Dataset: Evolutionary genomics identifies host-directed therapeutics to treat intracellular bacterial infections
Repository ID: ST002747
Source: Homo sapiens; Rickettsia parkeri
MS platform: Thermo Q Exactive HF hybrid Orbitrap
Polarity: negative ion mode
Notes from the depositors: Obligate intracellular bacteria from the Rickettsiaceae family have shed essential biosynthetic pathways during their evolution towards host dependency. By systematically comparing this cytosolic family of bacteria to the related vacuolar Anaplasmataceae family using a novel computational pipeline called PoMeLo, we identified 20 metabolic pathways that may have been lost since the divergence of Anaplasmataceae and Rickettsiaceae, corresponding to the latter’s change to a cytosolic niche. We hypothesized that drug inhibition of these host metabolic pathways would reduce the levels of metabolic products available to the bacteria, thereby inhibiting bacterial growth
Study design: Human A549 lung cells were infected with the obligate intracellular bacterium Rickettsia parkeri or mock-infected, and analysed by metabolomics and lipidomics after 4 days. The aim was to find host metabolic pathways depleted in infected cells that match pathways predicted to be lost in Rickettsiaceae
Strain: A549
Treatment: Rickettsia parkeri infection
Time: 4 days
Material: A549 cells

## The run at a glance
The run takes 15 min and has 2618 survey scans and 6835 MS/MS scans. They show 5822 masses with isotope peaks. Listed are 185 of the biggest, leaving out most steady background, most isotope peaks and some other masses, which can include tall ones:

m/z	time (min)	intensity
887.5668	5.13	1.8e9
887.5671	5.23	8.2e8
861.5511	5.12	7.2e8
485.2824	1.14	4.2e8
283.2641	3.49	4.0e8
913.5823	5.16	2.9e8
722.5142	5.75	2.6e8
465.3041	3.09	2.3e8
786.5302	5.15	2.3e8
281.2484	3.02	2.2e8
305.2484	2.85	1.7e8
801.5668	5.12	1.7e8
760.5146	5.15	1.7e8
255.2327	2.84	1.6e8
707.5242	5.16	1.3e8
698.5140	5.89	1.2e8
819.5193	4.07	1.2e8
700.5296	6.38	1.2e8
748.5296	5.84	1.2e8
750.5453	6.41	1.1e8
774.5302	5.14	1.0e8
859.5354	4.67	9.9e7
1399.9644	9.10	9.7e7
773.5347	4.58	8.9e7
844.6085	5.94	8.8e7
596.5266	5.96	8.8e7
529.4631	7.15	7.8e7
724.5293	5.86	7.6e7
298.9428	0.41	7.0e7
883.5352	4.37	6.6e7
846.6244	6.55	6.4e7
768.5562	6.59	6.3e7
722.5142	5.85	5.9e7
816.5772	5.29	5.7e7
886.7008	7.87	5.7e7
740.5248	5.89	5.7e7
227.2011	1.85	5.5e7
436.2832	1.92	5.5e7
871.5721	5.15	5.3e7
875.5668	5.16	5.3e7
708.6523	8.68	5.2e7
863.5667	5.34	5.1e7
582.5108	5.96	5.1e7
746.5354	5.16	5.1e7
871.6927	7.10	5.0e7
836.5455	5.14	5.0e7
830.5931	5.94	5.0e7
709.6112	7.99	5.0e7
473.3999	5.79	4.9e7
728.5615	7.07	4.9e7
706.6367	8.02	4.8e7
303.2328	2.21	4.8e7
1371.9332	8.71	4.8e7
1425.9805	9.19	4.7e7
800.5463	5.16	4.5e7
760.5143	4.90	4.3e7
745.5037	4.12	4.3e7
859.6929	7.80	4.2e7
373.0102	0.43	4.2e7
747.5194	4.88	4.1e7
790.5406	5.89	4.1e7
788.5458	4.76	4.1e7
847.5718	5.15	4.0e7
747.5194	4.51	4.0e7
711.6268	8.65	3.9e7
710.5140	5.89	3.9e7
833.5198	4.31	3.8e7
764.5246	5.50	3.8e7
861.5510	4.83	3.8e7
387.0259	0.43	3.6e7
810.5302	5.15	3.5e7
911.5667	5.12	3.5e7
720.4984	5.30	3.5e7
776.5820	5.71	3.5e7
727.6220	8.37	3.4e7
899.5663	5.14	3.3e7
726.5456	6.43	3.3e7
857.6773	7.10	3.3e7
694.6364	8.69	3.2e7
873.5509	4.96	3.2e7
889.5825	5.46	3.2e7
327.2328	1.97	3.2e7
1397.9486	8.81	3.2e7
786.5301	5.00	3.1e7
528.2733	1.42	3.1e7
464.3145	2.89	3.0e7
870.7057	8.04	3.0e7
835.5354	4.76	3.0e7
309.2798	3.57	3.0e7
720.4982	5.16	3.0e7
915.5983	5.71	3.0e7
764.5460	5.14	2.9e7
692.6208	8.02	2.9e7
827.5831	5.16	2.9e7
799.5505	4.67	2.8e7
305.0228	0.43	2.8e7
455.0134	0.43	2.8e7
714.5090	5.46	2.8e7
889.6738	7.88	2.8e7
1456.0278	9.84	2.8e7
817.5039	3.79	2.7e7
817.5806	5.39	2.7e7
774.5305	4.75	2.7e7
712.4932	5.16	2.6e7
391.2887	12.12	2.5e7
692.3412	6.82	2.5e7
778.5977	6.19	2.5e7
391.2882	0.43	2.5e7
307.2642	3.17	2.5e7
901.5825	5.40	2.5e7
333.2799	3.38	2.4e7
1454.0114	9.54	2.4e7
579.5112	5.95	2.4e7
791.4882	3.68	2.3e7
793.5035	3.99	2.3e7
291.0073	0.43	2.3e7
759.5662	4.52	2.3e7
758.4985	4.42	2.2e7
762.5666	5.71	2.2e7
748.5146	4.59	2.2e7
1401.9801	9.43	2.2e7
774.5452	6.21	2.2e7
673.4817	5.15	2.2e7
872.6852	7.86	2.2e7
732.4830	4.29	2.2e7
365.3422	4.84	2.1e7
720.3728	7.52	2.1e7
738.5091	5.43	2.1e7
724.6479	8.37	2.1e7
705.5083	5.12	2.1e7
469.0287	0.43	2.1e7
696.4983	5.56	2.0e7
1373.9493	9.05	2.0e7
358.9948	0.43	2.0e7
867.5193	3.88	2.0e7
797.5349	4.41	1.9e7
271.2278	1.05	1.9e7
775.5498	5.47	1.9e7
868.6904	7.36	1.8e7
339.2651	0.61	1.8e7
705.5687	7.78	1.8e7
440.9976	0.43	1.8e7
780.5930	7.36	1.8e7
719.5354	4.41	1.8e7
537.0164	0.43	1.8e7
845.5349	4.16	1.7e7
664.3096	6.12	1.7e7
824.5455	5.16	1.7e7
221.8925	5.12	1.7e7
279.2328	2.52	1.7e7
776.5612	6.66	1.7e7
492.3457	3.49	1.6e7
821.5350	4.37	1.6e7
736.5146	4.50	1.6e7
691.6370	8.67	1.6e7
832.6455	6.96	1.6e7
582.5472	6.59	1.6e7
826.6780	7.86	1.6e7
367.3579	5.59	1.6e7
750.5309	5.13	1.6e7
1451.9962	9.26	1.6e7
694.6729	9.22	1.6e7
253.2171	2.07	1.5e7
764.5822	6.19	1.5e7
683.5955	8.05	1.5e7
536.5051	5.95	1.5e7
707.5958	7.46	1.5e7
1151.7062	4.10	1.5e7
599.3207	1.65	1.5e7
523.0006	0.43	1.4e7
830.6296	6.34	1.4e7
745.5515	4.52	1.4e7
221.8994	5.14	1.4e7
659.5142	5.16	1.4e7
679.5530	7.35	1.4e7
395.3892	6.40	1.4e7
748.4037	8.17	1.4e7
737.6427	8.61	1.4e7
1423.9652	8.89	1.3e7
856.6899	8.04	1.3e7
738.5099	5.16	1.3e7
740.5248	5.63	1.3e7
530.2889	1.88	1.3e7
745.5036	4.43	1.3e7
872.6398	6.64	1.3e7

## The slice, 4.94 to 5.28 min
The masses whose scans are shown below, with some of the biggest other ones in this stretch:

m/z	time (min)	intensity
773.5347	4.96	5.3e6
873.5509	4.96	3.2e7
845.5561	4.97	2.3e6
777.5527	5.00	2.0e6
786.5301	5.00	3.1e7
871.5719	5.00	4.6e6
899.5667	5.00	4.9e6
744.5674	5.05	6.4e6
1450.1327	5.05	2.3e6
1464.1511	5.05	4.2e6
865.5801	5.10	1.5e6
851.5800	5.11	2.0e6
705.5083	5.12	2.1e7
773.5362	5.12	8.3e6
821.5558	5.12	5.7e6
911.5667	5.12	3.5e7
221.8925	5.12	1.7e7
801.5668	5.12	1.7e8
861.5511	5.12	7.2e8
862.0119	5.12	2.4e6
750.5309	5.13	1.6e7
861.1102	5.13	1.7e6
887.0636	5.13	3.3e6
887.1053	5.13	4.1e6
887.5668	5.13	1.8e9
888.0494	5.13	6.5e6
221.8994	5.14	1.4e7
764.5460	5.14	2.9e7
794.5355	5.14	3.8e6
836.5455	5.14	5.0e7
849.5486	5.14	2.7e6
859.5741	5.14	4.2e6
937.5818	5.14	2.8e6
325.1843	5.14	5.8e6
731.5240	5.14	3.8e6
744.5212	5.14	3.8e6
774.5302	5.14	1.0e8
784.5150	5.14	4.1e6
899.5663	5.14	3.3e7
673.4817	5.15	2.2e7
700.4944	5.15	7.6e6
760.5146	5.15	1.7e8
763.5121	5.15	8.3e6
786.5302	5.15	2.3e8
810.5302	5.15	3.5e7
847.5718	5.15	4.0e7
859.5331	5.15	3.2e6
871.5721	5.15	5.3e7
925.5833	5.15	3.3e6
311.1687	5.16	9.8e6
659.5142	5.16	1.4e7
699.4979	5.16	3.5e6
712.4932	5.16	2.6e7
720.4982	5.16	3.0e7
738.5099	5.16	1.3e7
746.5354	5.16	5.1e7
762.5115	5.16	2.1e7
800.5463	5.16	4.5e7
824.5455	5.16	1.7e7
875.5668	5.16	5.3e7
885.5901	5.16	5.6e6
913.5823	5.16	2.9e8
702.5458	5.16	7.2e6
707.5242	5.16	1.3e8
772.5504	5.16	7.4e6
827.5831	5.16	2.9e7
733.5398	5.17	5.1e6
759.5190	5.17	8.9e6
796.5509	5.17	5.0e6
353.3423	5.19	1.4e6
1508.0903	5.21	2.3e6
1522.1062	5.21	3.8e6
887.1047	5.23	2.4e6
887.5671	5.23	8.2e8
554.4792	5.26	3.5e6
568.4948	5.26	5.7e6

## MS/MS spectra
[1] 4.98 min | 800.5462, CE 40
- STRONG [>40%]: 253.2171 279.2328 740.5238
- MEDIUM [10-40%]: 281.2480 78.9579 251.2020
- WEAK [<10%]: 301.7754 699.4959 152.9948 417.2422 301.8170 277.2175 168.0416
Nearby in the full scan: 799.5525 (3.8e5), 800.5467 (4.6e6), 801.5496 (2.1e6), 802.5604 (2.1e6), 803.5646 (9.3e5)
PC 16:1_18:2, C42H78NO8P, [M+HCOO]-; phosphatidylcholine by its class-specific fragments. Double-bond positions are not determined.
Fragment ions: 740.5238 C41H75NO8P- (loss of C2H4O2); 699.4959 C39H72O8P-; 417.2422 C28H33O3-; 281.2480 C18H33O2-; 279.2328 C18H31O2-; 277.2175 C18H29O2-; 253.2171 C16H29O2-; 251.2020 C16H27O2-; 152.9948 C3H6O5P-

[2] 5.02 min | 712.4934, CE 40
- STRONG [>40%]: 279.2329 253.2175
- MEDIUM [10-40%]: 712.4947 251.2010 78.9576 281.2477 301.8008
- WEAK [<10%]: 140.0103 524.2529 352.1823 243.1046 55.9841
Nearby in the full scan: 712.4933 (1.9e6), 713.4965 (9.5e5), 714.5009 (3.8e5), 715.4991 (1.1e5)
[M-H]- of PE 16:1_18:2, C39H72NO8P (rule-based lipid annotation). Double-bond positions are not determined.
Fragment ions: 712.4947 precursor; 281.2477 C18H33O2-; 279.2329 C18H31O2-; 253.2175 C16H29O2-; 251.2010 C16H27O2-

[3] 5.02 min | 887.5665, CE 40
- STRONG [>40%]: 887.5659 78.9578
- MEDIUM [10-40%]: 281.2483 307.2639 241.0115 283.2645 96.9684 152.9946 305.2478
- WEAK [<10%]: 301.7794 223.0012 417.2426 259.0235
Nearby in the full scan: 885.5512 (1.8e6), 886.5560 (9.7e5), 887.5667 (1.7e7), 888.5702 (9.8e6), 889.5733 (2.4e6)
Fragments are those of a phosphatidylinositol. Mass fits PI 38:3, C47H85O13P, as [M-H]-. Only the total of carbons and double bonds is known.
Fragment ions: 887.5659 precursor; 417.2426 C28H33O3-; 307.2639 C20H35O2-; 305.2478 C20H33O2-; 283.2645 C18H35O2-; 281.2483 C18H33O2-; 241.0115 C6H10O8P-; 223.0012 C6H8O7P-; 152.9946 C3H6O5P-

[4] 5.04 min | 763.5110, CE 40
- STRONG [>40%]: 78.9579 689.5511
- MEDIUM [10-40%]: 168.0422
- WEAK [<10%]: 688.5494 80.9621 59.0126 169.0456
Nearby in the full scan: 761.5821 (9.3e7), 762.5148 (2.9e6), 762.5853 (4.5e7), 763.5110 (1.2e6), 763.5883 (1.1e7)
Ion formula probably C43H73NO8P-. The selected precursor is its M+1 isotope peak. The spectrum may be mixed.

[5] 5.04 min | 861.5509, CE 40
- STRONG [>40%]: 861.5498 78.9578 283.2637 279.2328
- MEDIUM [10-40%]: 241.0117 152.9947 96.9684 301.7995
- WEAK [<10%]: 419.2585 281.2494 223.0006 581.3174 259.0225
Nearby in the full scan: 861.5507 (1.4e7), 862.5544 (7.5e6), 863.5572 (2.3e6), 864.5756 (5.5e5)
PI 18:0_18:2, C45H83O13P, [M-H]-; phosphatidylinositol by its class-specific fragments. Chain lengths come from the fragments; sn-positions and double-bond positions are open.
Fragment ions: 861.5498 precursor; 419.2585 C28H35O3-; 283.2637 C18H35O2-; 279.2328 C18H31O2-; 259.0225 C6H12O9P-; 241.0117 C6H10O8P-; 223.0006 C6H8O7P-; 152.9947 C3H6O5P-

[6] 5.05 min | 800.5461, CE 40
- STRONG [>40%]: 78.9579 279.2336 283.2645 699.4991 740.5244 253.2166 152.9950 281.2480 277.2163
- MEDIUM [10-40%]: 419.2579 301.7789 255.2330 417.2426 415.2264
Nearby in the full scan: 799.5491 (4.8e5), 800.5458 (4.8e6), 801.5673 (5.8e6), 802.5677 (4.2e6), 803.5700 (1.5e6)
PC 34:3, C42H78NO8P, [M+HCOO]-; phosphatidylcholine by its class-specific fragments. Sum composition; the individual chains are not resolved.
Fragment ions: 740.5244 C41H75NO8P- (loss of C2H4O2); 699.4991 C42H70NO5P-•; 419.2579 C28H35O3-; 417.2426 C28H33O3-; 415.2264 C28H31O3-; 283.2645 C18H35O2-; 281.2480 C18H33O2-; 279.2336 C18H31O2-; 277.2163 C18H29O2-; 255.2330 C16H31O2-; 253.2166 C16H29O2-; 152.9950 C3H6O5P-

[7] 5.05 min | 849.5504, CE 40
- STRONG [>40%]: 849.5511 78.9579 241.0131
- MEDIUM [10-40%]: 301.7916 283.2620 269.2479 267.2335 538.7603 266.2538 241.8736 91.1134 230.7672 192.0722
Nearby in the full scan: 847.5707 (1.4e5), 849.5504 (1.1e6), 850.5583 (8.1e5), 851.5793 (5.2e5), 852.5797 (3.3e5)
Ion formula probably C44H82O13P-.

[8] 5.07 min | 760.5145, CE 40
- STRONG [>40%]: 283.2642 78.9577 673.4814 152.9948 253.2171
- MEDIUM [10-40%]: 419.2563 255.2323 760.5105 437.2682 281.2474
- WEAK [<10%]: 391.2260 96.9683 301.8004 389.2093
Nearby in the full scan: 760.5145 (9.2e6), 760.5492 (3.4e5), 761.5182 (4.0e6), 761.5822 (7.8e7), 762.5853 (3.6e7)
PS 16:1_18:0, C40H76NO10P, [M-H]-; phosphatidylserine by its class-specific fragments. Chain lengths come from the fragments; sn-positions and double-bond positions are open.
Fragment ions: 760.5105 precursor; 673.4814 C37H70O8P- (loss of C3H5NO2); 437.2682 C24H40NO4P-•; 419.2563 C21H40O6P-; 391.2260 C19H36O6P-; 389.2093 C19H34O6P-; 283.2642 C18H35O2-; 281.2474 C18H33O2-; 255.2323 C16H31O2-; 253.2171 C16H29O2-; 152.9948 C3H6O5P-

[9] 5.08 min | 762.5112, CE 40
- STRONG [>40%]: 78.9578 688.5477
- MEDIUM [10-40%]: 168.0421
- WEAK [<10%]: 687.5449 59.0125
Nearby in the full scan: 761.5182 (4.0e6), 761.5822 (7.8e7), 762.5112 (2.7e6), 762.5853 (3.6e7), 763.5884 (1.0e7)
Ion formula probably C43H73NO8P-. The spectrum may be mixed.

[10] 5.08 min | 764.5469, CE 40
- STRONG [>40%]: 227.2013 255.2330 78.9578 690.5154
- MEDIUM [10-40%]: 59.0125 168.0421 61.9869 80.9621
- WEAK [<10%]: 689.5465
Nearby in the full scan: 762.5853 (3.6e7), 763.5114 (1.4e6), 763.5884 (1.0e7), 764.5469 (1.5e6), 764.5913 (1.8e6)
The ion is C40H79NO10P-. The spectrum may be mixed.

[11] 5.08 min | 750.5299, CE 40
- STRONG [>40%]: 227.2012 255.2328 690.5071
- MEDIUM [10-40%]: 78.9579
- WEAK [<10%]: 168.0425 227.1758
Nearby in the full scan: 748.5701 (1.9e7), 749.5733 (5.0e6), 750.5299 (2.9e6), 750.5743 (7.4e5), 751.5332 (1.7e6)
PC 14:0_16:0, C38H76NO8P, [M+HCOO]-; phosphatidylcholine by its class-specific fragments.
Fragment ions: 690.5071 C37H73NO8P- (loss of C2H4O2); 255.2328 C16H31O2-; 227.2012 C14H27O2-; 168.0425 C4H11NO4P-

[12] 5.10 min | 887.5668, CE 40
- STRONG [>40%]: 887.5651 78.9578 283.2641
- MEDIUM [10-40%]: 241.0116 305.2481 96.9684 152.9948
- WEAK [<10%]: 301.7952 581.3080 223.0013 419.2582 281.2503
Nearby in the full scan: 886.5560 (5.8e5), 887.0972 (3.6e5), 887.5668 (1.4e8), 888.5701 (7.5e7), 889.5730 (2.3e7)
Level 3: PI 18:0_20:3 | C47H85O13P | [M-H]-.
Fragment ions: 887.5651 precursor; 581.3080 C27H50O11P-; 419.2582 C28H35O3-; 305.2481 C20H33O2-; 283.2641 C18H35O2-; 241.0116 C6H10O8P-; 223.0013 C6H8O7P-; 152.9948 C3H6O5P-

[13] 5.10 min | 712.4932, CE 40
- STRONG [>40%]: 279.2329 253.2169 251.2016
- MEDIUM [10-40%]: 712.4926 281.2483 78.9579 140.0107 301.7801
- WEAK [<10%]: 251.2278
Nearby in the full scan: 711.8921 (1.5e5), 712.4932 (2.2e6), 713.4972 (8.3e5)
[M-H]- of PE 16:1_18:2, C39H72NO8P (rule-based lipid annotation). Chain lengths come from the fragments; sn-positions and double-bond positions are open.
Fragment ions: 712.4926 precursor; 281.2483 C18H33O2-; 279.2329 C18H31O2-; 253.2169 C16H29O2-; 251.2016 C16H27O2-; 140.0107 C2H7NO4P-

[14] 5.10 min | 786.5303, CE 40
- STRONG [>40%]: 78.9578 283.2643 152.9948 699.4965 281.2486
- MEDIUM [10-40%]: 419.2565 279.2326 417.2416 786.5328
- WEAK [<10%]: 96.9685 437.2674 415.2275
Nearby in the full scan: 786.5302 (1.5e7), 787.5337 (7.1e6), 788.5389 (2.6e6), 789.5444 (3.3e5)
Elutes with scan 11, and together they fit one molecule, C38H76NO8P, as [M+HCOO]- there and [M-H+CH3COONa]- here. Going by this scan only: Level 3: PS 36:2 | C42H78NO10P | [M-H]-.
Fragment ions: 786.5328 precursor; 699.4965 C39H72O8P- (loss of C3H5NO2); 437.2674 C21H42O7P-; 419.2565 C21H40O6P-; 417.2416 C21H38O6P-; 415.2275 C28H31O3-; 283.2643 C18H35O2-; 281.2486 C18H33O2-; 279.2326 C18H31O2-; 152.9948 C3H6O5P-

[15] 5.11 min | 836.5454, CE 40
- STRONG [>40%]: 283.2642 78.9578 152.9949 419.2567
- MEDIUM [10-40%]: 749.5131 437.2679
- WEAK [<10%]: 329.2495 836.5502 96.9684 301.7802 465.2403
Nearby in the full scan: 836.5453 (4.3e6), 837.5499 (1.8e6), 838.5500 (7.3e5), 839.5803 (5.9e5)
Appears at about the same time as scan 1, and the two masses fit one molecule, C42H78NO8P, as [M+HCOO]- there and [M-H+CH3COONa]- here. Without that clue: PS 18:0_22:5, C46H80NO10P, [M-H]-; phosphatidylserine by its class-specific fragments. Double-bond positions are not determined.
Fragment ions: 836.5502 precursor; 749.5131 C43H74O8P- (loss of C3H5NO2); 465.2403 C25H38O6P-; 419.2567 C21H40O6P-; 283.2642 C18H35O2-; 152.9949 C3H6O5P-

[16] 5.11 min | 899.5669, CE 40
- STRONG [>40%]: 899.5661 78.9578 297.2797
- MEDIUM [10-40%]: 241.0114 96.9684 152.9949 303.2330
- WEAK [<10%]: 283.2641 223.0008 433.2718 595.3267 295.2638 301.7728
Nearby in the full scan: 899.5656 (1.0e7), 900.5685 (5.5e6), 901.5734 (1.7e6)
The fragments point to phosphatidylinositol: PI 19:0_20:4, C48H85O13P, [M-H]-.
Fragment ions: 899.5661 precursor; 433.2718 C22H42O6P-; 303.2330 C20H31O2-; 297.2797 C19H37O2-; 295.2638 C19H35O2-; 283.2641 C18H35O2-; 241.0114 C6H10O8P-; 223.0008 C6H8O7P-; 152.9949 C3H6O5P-

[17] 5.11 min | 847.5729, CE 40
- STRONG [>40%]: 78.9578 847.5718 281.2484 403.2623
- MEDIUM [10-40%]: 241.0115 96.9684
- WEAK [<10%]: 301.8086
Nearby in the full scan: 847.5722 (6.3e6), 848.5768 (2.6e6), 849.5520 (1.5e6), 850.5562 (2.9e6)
The ion is C45H84O12P-. (p = 0.97). Class: Glycerophospholipids.
Fragment ions: 847.5718 precursor; 403.2623 C21H40O5P-; 281.2484 C18H33O2-; 241.0115 C6H10O8P-

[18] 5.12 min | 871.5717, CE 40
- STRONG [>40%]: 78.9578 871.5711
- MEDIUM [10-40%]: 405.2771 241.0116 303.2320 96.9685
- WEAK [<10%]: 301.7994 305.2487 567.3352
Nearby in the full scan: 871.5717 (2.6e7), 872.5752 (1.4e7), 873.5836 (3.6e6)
The ion is C47H84O12P-.

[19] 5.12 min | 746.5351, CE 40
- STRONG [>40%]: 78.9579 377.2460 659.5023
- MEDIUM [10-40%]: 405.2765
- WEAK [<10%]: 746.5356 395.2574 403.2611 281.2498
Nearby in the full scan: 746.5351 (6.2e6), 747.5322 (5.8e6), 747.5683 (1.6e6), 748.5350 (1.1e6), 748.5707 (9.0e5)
The ion is C40H77NO9P-. (p = 0.99).
Fragment ions: 746.5356 precursor; 659.5023 C37H72O7P- (loss of C3H5NO2); 405.2765 C21H42O5P-; 403.2611 C21H40O5P-; 395.2574 C19H40O6P-; 377.2460 C19H38O5P-

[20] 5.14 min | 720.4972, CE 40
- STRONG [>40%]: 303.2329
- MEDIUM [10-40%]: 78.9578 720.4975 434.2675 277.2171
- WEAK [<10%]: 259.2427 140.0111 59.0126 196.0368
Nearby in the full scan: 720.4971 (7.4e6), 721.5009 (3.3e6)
The ion is C41H71NO7P-. (p = 1.00).
Fragment ions: 720.4975 precursor; 434.2675 C21H41NO6P-; 303.2329 C20H31O2-; 277.2171 C18H29O2-; 259.2427 C19H31-; 196.0368 C5H11NO5P-; 140.0111 C2H7NO4P-

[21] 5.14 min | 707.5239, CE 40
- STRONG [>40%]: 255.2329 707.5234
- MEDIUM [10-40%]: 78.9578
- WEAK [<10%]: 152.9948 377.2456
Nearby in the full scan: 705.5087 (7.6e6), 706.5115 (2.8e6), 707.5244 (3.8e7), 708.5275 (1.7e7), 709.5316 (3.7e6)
Ion formula probably C38H76O9P-.
Fragment ions: 707.5234 precursor; 377.2456 C19H38O5P-; 255.2329 C16H31O2-; 152.9948 C3H6O5P-

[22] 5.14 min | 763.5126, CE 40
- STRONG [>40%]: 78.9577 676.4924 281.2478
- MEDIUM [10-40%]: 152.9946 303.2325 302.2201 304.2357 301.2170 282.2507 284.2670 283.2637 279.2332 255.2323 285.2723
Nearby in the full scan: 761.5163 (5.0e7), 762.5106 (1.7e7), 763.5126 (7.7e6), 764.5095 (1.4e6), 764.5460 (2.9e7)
Ion formula probably C43H73NO8P-. The selected precursor is its M+1 isotope peak.

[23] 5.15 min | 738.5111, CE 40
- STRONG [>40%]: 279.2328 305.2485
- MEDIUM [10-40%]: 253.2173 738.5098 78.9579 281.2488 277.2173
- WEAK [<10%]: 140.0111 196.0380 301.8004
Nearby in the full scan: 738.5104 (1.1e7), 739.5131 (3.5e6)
Fragments are those of a phosphatidylethanolamine. Mass fits PE 36:4, C41H74NO8P, as [M-H]-. Only the total of carbons and double bonds is known.
Fragment ions: 738.5098 precursor; 305.2485 C20H33O2-; 281.2488 C18H33O2-; 279.2328 C18H31O2-; 277.2173 C18H29O2-; 253.2173 C16H29O2-; 196.0380 C5H11NO5P-; 140.0111 C2H7NO4P-

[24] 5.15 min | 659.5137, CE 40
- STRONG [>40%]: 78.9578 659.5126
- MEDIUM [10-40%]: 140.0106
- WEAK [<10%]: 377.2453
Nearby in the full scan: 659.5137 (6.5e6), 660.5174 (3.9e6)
The ion is C36H72N2O6P-.

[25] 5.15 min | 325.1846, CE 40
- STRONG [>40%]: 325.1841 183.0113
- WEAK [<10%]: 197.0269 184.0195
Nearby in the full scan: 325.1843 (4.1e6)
[M-H]- of C18H30O3S; a weak lead is 4-dodecan-6-ylbenzenesulfonic acid, CCCCCCC(CCCCC)c1ccc(S(=O)(=O)O)cc1 or something close to it. (p = 0.52).
Fragment ions: 325.1841 precursor; 197.0269 C9H9O3S-; 183.0113 C8H7O3S-

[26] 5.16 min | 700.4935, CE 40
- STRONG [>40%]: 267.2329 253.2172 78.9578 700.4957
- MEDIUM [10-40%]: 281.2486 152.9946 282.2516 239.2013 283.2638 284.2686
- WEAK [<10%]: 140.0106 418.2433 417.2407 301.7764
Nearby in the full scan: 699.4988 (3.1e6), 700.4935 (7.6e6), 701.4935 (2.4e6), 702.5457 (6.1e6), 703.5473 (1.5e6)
The fragments point to phosphatidylethanolamine: PE 16:1_17:1, C38H72NO8P, [M-H]-. Chain lengths come from the fragments; sn-positions and double-bond positions are open.
Fragment ions: 700.4957 precursor; 417.2407 C21H38O6P-; 283.2638 C18H35O2-; 281.2486 C18H33O2-; 267.2329 C17H31O2-; 253.2172 C16H29O2-; 239.2013 C15H27O2-

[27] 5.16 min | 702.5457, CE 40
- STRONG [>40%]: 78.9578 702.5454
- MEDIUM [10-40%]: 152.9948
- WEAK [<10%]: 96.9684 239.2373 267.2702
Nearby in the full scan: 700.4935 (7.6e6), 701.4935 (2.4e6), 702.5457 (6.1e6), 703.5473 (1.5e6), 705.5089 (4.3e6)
Ion formula probably C39H77NO7P-.

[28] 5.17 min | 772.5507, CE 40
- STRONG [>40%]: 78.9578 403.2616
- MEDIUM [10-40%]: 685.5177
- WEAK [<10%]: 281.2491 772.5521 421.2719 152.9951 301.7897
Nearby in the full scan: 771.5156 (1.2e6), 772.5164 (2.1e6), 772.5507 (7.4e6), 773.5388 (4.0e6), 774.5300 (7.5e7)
The ion is C42H79NO9P-.

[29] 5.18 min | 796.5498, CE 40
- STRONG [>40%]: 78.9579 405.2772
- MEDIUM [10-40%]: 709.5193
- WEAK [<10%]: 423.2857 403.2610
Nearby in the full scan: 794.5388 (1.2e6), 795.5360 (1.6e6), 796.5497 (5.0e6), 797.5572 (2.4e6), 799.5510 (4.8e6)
The ion is C44H79NO9P-.

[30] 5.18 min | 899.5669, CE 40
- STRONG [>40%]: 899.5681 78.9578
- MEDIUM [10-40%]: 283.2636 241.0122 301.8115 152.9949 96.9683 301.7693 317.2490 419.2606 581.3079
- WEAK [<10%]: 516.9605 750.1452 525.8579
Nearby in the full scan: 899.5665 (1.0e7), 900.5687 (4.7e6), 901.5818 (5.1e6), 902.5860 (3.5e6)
Lipid: PI 18:0_21:4 (C48H85O13P, [M-H]-). Double-bond positions are not determined.
Fragment ions: 899.5681 precursor; 581.3079 C27H50O11P-; 317.2490 C21H33O2-; 283.2636 C18H35O2-; 241.0122 C6H10O8P-; 152.9949 C3H6O5P-

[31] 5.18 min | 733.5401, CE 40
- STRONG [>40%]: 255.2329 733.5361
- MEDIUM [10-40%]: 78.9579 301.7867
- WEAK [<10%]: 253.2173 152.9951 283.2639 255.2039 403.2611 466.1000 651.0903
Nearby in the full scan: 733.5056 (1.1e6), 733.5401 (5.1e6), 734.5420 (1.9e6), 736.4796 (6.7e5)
Ion formula probably C40H78O9P-.
Fragment ions: 733.5361 precursor; 403.2611 C21H40O5P-; 283.2639 C18H35O2-; 255.2329 C16H31O2-; 253.2173 C16H29O2-; 152.9951 C3H6O5P-

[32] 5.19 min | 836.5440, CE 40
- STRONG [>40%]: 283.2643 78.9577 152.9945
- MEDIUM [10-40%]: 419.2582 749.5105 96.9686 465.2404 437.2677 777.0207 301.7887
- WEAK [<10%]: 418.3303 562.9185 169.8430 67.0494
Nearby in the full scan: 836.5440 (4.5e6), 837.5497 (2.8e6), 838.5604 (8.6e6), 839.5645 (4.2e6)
This mass peaks at the same time as that of scan 1, and together they fit one molecule, C42H78NO8P, as [M+HCOO]- there and [M-H+CH3COONa]- here. The ion is then C44H80NNaO10P-.
Fragment ions: 465.2404 C25H38O6P-; 419.2582 C28H35O3-; 418.3303 C24H45NNaO3-; 283.2643 C18H35O2-; 96.9686 H2O4P-

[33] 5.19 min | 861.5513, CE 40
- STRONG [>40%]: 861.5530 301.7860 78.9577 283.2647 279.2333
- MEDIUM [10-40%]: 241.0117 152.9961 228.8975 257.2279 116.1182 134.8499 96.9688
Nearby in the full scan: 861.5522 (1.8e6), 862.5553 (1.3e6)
[M-H]- of PI 18:0_18:2, C45H83O13P (rule-based lipid annotation).
Fragment ions: 861.5530 precursor; 283.2647 C18H35O2-; 279.2333 C18H31O2-; 257.2279 C19H29-; 241.0117 C6H10O8P-; 152.9961 C3H6O5P-; 96.9688 H2O4P-

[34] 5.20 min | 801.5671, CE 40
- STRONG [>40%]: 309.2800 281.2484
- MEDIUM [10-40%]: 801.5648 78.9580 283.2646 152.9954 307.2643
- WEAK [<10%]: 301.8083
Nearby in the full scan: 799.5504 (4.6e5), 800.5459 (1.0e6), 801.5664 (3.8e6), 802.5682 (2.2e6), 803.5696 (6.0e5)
Fragments are those of a phosphatidylglycerol (or its isomer BMP). Mass fits PG 18:1_20:1, C44H83O10P, as [M-H]-. Double-bond positions are not determined.
Fragment ions: 801.5648 precursor; 309.2800 C20H37O2-; 307.2643 C20H35O2-; 283.2646 C18H35O2-; 281.2484 C18H33O2-; 152.9954 C3H6O5P-; 78.9580 O3P-

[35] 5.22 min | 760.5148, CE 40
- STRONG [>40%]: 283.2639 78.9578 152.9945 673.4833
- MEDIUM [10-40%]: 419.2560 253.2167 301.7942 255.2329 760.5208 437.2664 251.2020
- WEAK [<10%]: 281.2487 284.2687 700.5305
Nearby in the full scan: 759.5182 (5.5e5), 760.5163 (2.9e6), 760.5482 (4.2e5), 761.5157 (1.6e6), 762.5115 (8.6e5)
Elutes with scan 26, and together they fit one molecule, C38H72NO8P, as [M-H]- there and [M+CH3COO]- here. From this scan alone: Lipid: PS 34:1 (C40H76NO10P, [M-H]-).
Fragment ions: 760.5208 precursor; 437.2664 C21H42O7P-; 419.2560 C21H40O6P-; 283.2639 C18H35O2-; 281.2487 C18H33O2-; 255.2329 C16H31O2-; 253.2167 C16H29O2-; 251.2020 C16H27O2-

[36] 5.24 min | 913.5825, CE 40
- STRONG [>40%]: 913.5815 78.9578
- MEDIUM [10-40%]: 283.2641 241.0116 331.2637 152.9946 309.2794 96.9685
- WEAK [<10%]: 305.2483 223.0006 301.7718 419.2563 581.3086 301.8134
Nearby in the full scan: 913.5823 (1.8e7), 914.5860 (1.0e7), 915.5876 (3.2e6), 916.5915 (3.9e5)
Lipid: PI 40:4 (C49H87O13P, [M-H]-).
Fragment ions: 913.5815 precursor; 581.3086 C27H50O11P-; 419.2563 C21H40O6P-; 331.2637 C22H35O2-; 309.2794 C20H37O2-; 305.2483 C20H33O2-; 283.2641 C18H35O2-; 241.0116 C6H10O8P-; 223.0006 C6H8O7P-; 96.9685 H2O4P-

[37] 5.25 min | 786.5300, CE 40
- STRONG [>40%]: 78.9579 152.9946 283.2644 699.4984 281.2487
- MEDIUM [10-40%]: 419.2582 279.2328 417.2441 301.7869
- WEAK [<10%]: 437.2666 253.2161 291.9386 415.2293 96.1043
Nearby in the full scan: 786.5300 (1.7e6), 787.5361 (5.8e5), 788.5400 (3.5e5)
Comes out with scan 11, and together they fit one molecule, C38H76NO8P, as [M+HCOO]- there and [M-H+CH3COONa]- here. Without that clue: PS 36:2, C42H78NO10P, [M-H]-; phosphatidylserine by its class-specific fragments.
Fragment ions: 437.2666 C21H42O7P-; 419.2582 C28H35O3-; 417.2441 C28H33O3-; 283.2644 C18H35O2-; 281.2487 C18H33O2-; 279.2328 C18H31O2-; 253.2161 C16H29O2-

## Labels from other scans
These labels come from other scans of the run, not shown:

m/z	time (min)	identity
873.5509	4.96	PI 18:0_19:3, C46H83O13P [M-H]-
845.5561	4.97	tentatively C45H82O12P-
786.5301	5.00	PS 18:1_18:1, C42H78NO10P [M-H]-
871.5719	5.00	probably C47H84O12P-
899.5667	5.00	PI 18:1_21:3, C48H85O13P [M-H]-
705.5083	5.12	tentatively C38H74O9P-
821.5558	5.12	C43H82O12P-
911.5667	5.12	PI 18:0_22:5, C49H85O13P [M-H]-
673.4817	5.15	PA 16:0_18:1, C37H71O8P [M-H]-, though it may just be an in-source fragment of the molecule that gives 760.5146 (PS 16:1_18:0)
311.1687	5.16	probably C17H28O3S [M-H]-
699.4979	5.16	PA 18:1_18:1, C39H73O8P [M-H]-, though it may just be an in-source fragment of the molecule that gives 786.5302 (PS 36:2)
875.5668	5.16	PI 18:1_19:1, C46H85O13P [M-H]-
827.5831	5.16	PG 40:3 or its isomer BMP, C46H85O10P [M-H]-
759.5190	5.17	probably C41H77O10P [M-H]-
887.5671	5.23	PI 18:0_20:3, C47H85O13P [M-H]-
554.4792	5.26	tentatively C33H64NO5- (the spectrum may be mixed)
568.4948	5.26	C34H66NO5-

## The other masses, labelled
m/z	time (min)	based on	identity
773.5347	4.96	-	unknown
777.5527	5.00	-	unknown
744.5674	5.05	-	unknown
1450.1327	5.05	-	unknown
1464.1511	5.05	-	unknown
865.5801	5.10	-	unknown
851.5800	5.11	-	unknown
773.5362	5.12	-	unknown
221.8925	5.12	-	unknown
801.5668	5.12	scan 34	PG 18:1_20:1 or its isomer BMP, C44H83O10P [M-H]-
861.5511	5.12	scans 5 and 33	PI 18:0_18:2, C45H83O13P [M-H]-
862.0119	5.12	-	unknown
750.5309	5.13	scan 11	PC 14:0_16:0, C38H76NO8P [M+HCOO]-
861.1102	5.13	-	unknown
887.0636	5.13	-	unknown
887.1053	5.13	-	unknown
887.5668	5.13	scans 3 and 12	PI 38:3, C47H85O13P [M-H]-
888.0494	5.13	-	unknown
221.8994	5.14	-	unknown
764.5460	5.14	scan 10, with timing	probably [M+CH3COO]- of the molecule that gives 750.5309 (PC 14:0_16:0)
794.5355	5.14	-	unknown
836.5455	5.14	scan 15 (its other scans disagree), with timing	PS 18:0_22:5, C46H80NO10P [M-H]-, though it may just be [M-H+CH3COONa]- of the molecule that gives 800.5463 (PC 16:1_18:2)
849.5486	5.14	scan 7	tentatively C44H82O13P-
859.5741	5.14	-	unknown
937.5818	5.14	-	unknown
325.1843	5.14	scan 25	tentatively 4-dodecan-6-ylbenzenesulfonic acid or an isomer, C18H30O3S [M-H]-, usually a lab contaminant
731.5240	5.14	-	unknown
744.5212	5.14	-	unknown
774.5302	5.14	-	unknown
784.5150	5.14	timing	probably [M+HCOO]- of the molecule that gives 738.5099 (PE 36:4)
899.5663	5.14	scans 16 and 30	PI 19:0_20:4, C48H85O13P [M-H]-
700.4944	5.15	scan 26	PE 16:1_17:1, C38H72NO8P [M-H]-
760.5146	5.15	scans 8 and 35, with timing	PS 16:1_18:0, C40H76NO10P [M-H]-, though it may just be [M+CH3COO]- of the molecule that gives 700.4944 (PE 16:1_17:1)
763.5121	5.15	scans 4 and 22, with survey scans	probably an isotope peak of 760.5146
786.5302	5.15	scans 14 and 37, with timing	PS 36:2, C42H78NO10P [M-H]-, though it may just be [M-H+CH3COONa]- of the molecule that gives 750.5309 (PC 14:0_16:0)
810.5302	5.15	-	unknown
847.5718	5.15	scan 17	C45H84O12P-
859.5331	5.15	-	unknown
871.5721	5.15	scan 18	probably C47H84O12P-
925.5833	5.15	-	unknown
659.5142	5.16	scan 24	probably C36H72N2O6P-
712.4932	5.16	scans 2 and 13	PE 16:1_18:2, C39H72NO8P [M-H]-
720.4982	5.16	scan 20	C41H71NO7P-
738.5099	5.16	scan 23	PE 36:4, C41H74NO8P [M-H]-
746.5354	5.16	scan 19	C40H77NO9P-
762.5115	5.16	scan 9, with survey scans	probably an isotope peak of 760.5146, and not the ion that its scan alone suggests
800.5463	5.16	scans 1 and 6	PC 16:1_18:2, C42H78NO8P [M+HCOO]-
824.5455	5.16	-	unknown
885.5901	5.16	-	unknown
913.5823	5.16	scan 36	PI 40:4, C49H87O13P [M-H]-
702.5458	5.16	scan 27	tentatively C39H77NO7P-
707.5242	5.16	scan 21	tentatively C38H76O9P-
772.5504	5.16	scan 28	probably C42H79NO9P-
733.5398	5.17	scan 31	tentatively C40H78O9P-
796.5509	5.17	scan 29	probably C44H79NO9P-
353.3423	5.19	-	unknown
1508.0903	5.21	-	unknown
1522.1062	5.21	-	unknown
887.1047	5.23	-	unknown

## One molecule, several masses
- At 5.13 min, 2 masses probably come from one molecule, PC 14:0_16:0 (C38H76NO8P): 750.5309 [M+HCOO]- and 764.5460 [M+CH3COO]-.
- At 5.16 min, 2 masses probably come from one molecule, PE 36:4 (C41H74NO8P): 738.5099 [M-H]- and 784.5150 [M+HCOO]-.